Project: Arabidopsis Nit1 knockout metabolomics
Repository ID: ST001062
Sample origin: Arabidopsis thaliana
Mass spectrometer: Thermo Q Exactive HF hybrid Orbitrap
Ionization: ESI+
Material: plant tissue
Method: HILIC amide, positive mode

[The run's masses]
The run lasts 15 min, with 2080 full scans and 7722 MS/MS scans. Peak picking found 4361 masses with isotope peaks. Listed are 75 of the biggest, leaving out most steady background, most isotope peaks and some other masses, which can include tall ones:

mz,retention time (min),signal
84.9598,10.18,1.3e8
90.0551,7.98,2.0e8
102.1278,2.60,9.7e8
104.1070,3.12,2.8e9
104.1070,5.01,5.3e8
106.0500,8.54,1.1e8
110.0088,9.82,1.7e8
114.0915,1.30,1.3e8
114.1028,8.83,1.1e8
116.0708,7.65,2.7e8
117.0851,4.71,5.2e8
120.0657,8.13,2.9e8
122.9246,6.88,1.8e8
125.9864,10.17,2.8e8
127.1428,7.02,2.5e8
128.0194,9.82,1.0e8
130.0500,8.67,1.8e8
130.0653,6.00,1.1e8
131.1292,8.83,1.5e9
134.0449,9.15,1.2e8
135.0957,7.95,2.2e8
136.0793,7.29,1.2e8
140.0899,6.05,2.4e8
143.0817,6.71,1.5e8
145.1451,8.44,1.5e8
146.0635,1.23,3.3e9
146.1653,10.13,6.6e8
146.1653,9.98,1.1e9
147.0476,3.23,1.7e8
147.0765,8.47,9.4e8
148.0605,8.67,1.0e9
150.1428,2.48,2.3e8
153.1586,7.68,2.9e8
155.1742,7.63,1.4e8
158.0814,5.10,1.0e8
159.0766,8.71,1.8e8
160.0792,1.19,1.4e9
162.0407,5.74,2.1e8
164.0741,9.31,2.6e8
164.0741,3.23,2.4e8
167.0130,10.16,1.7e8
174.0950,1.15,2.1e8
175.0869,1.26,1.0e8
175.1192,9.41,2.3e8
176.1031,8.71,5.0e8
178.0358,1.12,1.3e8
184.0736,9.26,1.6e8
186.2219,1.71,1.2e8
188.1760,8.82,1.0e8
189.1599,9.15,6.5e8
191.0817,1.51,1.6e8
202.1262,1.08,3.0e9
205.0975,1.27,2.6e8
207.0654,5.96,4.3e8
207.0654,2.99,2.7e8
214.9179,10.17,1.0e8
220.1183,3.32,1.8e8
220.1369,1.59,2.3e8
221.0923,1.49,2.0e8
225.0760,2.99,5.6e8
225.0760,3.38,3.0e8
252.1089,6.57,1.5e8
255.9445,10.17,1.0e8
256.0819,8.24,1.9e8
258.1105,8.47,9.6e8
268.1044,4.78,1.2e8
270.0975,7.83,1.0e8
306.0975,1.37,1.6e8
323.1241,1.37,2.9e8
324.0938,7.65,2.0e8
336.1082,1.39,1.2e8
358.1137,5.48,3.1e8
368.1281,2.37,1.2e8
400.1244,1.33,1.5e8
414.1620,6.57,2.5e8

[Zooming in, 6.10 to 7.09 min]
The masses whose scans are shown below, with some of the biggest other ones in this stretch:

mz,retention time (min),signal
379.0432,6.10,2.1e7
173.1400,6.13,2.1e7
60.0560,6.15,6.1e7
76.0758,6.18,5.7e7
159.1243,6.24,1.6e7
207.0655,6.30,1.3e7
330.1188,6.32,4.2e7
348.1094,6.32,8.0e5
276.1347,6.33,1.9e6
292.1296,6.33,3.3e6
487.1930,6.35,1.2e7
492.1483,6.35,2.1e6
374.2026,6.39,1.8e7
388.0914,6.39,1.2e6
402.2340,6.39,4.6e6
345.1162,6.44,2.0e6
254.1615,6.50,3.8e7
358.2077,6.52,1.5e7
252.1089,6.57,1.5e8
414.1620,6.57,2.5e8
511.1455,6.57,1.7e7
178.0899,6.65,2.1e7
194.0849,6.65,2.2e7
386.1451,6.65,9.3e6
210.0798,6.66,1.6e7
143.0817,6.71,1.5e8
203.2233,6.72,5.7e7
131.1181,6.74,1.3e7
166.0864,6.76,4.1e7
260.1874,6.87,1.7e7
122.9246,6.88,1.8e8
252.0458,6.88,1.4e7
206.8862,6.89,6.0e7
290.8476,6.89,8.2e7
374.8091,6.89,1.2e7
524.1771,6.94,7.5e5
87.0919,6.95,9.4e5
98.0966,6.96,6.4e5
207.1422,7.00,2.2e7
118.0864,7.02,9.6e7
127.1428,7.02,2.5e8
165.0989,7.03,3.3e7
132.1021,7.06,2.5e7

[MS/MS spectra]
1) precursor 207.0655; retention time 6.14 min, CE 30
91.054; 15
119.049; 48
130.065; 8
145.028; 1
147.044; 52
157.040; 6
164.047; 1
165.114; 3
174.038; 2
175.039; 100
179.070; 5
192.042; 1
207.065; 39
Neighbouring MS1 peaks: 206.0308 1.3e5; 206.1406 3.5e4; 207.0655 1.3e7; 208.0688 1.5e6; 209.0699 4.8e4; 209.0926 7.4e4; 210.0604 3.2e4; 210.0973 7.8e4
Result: Composition C11H11O4+; not identified further. Class: Cinnamic acids and derivatives. Possibly formed in the source.
Fragment ions: 91.054 C7H7+; 119.049 C8H7O+ (loss of C3H4O3); 147.044 C9H7O2+ (loss of C2H4O2); 175.039 C10H7O3+ (loss of CH4O); 179.070 C10H11O3+ (loss of CO); 207.065 C11H11O4+ precursor

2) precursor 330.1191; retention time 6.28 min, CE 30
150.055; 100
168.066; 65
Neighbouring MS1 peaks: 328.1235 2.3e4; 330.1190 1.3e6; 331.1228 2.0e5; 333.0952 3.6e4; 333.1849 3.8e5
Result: Ion C14H20NO8+, likely [M+H]+ of C14H19NO8; structure open.
Fragment ions: 150.055 C8H8NO2+; 168.066 C8H10NO3+

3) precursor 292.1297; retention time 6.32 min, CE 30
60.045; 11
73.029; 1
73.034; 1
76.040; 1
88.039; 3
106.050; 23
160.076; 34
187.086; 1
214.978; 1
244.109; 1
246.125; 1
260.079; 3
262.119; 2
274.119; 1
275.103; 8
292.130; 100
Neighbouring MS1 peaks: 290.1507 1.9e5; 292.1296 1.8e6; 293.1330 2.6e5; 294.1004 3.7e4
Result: Composition C14H18N3O4+; not identified further.
Fragment ions: 60.045 C2H6NO+; 88.039 C3H6NO2+; 106.050 C3H8NO3+; 160.076 C10H10NO+; 246.125 C13H16N3O2+ (loss of CH2O2); 262.119 C13H16N3O3+ (loss of CH2O); 275.103 C14H15N2O4+ (loss of NH3); 292.130 C14H18N3O4+ precursor

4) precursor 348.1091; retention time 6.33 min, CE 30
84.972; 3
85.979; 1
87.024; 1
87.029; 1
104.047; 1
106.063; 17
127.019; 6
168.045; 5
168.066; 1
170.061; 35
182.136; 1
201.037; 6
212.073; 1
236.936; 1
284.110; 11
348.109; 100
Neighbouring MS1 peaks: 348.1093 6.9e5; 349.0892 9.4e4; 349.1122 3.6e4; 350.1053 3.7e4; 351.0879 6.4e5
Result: Ion C12H23NNaO7S+, likely [M+Na]+ of C12H23NO7S; structure open. Another ion of the same compound would help confirm this.
Fragment ions: 84.972 CH2NaOS+; 106.063 C5H9NNa+; 168.045 C6H11NNaOS+; 170.061 C6H13NNaOS+; 201.037 C6H10NaO6+; 284.110 C11H19NNaO6+ (loss of CH4OS); 348.109 C12H23NNaO7S+ precursor

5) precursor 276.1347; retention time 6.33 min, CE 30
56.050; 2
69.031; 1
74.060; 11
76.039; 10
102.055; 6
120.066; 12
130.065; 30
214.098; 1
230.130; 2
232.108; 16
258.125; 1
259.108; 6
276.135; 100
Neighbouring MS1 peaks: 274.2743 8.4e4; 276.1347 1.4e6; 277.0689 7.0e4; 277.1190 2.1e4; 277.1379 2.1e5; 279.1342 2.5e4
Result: Best ion formula, uncertain: C14H18N3O3+.
Fragment ions: 56.050 C3H6N+; 74.060 C3H8NO+; 76.039 C2H6NO2+; 102.055 C4H8NO2+; 120.066 C4H10NO3+; 130.065 C9H8N+; 230.130 C13H16N3O+ (loss of CH2O2); 232.108 C12H14N3O2+ (loss of C2H4O); 259.108 C14H15N2O3+ (loss of NH3); 276.135 C14H18N3O3+ precursor

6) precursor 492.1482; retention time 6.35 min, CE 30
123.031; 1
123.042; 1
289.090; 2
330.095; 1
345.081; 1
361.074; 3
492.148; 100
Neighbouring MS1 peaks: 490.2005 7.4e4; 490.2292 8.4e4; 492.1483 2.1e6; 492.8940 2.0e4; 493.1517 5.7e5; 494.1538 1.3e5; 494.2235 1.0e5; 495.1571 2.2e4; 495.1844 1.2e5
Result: Ion C21H27NNaO11+, likely [M+Na]+ of C21H27NO11; structure open.
Fragment ions: 123.031 C6H5NO2+•; 123.042 C5H8NaO2+; 289.090 C10H18NaO8+; 330.095 C15H17NNaO6+; 361.074 C12H18NaO11+; 492.148 C21H27NNaO11+ precursor
Possible structures for C21H27NO11 [M+Na]+ (probability): O=C1OC(C(CO)OC2OC(CO)C(O)C(O)C2O)C(O)C1(O)Cc1c[nH]c2ccccc12 (0.48); something else (0.52)

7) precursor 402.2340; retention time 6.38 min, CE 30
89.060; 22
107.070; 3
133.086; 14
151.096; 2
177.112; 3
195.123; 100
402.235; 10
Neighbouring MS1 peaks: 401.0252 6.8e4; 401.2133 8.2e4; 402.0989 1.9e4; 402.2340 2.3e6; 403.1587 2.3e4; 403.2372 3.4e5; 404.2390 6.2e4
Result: Formula only (level 4): C16H32O10, [M+NH4]+.
Fragment ions: 89.060 C4H9O2+; 133.086 C6H13O3+; 195.123 C8H19O5+; 402.235 C16H36NO10+ precursor

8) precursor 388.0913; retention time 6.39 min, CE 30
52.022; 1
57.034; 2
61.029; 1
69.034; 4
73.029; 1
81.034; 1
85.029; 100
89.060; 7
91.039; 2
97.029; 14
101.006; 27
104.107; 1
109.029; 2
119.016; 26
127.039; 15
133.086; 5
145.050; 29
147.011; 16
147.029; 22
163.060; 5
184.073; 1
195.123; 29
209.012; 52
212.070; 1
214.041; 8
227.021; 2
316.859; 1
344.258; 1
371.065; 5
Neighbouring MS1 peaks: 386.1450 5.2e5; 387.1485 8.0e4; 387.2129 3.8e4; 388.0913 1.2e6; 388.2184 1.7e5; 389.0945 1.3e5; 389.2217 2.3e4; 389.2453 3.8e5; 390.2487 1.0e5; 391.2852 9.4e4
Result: Ion C12H22NO11S+, likely [M+NH4]+ of C12H18O11S; structure open.
Fragment ions: 69.034 C4H5O+; 85.029 C4H5O2+; 89.060 C4H9O2+; 97.029 C5H5O2+; 101.006 C4H5OS+; 119.016 C4H7O2S+; 127.039 C6H7O3+; 133.086 C6H13O3+; 145.050 C6H9O4+; 147.011 C5H7O3S+; 147.029 C5H7O5+; 163.060 C6H11O5+; 195.123 C8H19O5+; 209.012 C6H9O6S+; 371.065 C12H19O11S+ (loss of NH3)

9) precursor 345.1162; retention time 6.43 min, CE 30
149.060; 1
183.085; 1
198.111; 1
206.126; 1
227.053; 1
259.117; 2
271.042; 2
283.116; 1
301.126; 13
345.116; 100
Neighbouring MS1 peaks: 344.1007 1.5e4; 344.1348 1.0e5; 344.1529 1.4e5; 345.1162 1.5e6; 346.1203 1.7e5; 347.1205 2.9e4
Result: Ion C13H22NaO9+, likely [M+Na]+ of C13H22O9; structure open.
Fragment ions: 149.060 C9H9O2+; 227.053 C8H12NaO6+; 283.116 C12H20NaO6+ (loss of CH2O3); 301.126 C12H22NaO7+ (loss of CO2); 345.116 C13H22NaO9+ precursor
Possible structures for C13H22O9 [M+Na]+ (probability): CCCCOC1OC(COC(=O)CC(=O)O)C(O)C(O)C1O (in silico) (0.16); CC(C)COC1OC(COC(=O)CC(=O)O)C(O)C(O)C1O (in silico) (0.04); CCC(C)OC1OC(COC(=O)CC(=O)O)C(O)C(O)C1O (in silico) (0.03); something else (0.77)

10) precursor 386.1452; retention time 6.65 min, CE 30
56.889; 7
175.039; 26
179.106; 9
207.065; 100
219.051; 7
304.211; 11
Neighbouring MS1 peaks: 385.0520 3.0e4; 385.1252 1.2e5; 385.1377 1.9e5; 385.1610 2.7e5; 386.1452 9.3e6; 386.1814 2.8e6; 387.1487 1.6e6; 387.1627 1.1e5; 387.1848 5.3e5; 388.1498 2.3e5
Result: Composition C17H24NO9+; not identified further.
Fragment ions: 175.039 C10H7O3+; 179.106 C11H15O2+; 207.065 C11H11O4+; 219.051 C8H11O7+

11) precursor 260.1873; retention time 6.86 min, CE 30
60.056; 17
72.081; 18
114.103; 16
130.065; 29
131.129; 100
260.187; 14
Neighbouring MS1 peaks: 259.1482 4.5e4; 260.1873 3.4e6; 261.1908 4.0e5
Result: Ion C14H22N5+, likely [M+H]+ of C14H21N5; structure open. Class: Indoles and derivatives.
Fragment ions: 72.081 C4H10N+; 114.103 C5H12N3+; 130.065 C9H8N+; 131.129 C5H15N4+; 260.187 C14H22N5+ precursor
Possible structures for C14H21N5 [M+H]+ (probability): N=C(N)NCCCCNCc1c[nH]c2ccccc12 (0.46); N=C(NCCCCN)NCc1c[nH]c2ccccc12 (0.08); N=C(N)N(CCCCN)Cc1c[nH]c2ccccc12 (in silico) (0.03); something else (0.43)

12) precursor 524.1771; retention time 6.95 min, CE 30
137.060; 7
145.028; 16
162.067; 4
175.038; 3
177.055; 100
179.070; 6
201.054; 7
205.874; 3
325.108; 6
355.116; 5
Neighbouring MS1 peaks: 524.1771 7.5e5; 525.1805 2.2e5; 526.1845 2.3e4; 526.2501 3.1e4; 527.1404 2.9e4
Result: Likely Feruloylmalate(4-O-8)Coniferyl alcohol-2, COc1cc(C(O)C(CO)Oc2ccc(C=CC(=O)OC(CC(=O)O)C(=O)O)cc2OC)ccc1O or a close isomer (C24H26O12, [M+NH4]+).
Fragment ions: 137.060 C8H9O2+; 145.028 C9H5O2+; 177.055 C10H9O3+; 179.070 C10H11O3+; 201.054 C12H9O3+; 325.108 C19H17O5+
Possible structures for C24H26O12 [M+NH4]+ (probability): Feruloylmalate(4-O-8)Coniferyl alcohol-2, COc1cc(C(O)C(CO)Oc2ccc(C=CC(=O)OC(CC(=O)O)C(=O)O)cc2OC)ccc1O (0.45); something else (0.55)

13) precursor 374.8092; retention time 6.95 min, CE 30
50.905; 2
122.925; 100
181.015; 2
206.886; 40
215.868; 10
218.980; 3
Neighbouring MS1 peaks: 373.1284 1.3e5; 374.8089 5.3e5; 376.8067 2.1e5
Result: Reads as inorganic or metal-containing ion.

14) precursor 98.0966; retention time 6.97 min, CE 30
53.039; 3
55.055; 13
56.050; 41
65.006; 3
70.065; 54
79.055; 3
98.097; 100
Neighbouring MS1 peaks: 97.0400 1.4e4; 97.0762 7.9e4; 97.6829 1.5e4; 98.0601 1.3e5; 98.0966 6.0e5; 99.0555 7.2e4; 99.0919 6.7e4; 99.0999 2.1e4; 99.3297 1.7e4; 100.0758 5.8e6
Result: Composition C6H12N+; not identified further.
Fragment ions: 53.039 C4H5+ (loss of C2H7N); 55.055 C4H7+ (loss of C2H5N); 56.050 C3H6N+ (loss of C3H6); 70.065 C4H8N+ (loss of C2H4); 98.097 C6H12N+ precursor

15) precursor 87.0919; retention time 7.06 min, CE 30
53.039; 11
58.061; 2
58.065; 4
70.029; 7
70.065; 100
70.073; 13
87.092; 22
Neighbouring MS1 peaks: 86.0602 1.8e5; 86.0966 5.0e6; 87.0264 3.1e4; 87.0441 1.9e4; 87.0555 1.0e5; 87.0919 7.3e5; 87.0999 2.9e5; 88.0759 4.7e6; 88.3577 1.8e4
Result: Composition C4H11N2+; not identified further. Another ion of the same compound would help confirm this.
Fragment ions: 70.065 C4H8N+ (loss of NH3); 87.092 C4H11N2+ precursor

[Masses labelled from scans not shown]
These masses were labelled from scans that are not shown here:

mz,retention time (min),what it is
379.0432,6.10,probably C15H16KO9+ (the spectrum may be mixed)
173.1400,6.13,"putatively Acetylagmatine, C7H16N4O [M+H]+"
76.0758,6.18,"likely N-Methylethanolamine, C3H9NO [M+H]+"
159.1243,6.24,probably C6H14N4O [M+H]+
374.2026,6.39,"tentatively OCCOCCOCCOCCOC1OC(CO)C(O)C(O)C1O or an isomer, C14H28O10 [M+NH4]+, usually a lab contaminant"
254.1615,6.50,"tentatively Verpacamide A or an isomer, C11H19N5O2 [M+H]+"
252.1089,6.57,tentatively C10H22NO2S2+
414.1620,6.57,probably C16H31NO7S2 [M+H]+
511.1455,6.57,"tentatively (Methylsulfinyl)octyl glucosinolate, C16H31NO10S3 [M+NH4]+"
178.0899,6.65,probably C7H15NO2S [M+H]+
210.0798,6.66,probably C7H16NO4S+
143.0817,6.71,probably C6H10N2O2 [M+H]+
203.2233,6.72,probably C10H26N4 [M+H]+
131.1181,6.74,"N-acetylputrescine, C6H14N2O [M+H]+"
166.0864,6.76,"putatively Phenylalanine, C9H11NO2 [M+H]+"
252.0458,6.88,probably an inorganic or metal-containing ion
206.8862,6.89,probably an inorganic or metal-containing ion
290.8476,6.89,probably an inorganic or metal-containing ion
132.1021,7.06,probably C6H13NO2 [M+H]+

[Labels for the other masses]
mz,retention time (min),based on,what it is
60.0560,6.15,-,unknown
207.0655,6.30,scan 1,C11H11O4+
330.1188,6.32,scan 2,probably C14H19NO8 [M+H]+
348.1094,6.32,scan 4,probably C12H23NO7S [M+Na]+
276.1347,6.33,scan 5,tentatively C14H18N3O3+
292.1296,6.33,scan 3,C14H18N3O4+
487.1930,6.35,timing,probably [M+NH4]+ of the molecule that gives 492.1483 (C21H27NO11)
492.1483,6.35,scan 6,probably C21H27NO11 [M+Na]+
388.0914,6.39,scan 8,probably C12H18O11S [M+NH4]+
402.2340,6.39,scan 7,probably C16H32O10 [M+NH4]+
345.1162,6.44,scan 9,probably C13H22O9 [M+Na]+
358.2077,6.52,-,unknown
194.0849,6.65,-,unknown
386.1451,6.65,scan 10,C17H24NO9+
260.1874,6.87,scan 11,probably C14H21N5 [M+H]+
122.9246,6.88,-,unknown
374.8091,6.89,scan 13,probably an inorganic or metal-containing ion
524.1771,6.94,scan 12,"likely Feruloylmalate(4-O-8)Coniferyl alcohol-2 or an isomer, C24H26O12 [M+NH4]+"
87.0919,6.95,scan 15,probably C4H11N2+
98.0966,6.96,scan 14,C6H12N+
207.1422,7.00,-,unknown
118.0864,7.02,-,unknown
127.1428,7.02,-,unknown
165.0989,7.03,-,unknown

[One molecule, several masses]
- At 6.35 min, 2 masses probably come from one molecule, C21H27NO11: 492.1483 [M+Na]+ and 487.1930 [M+NH4]+.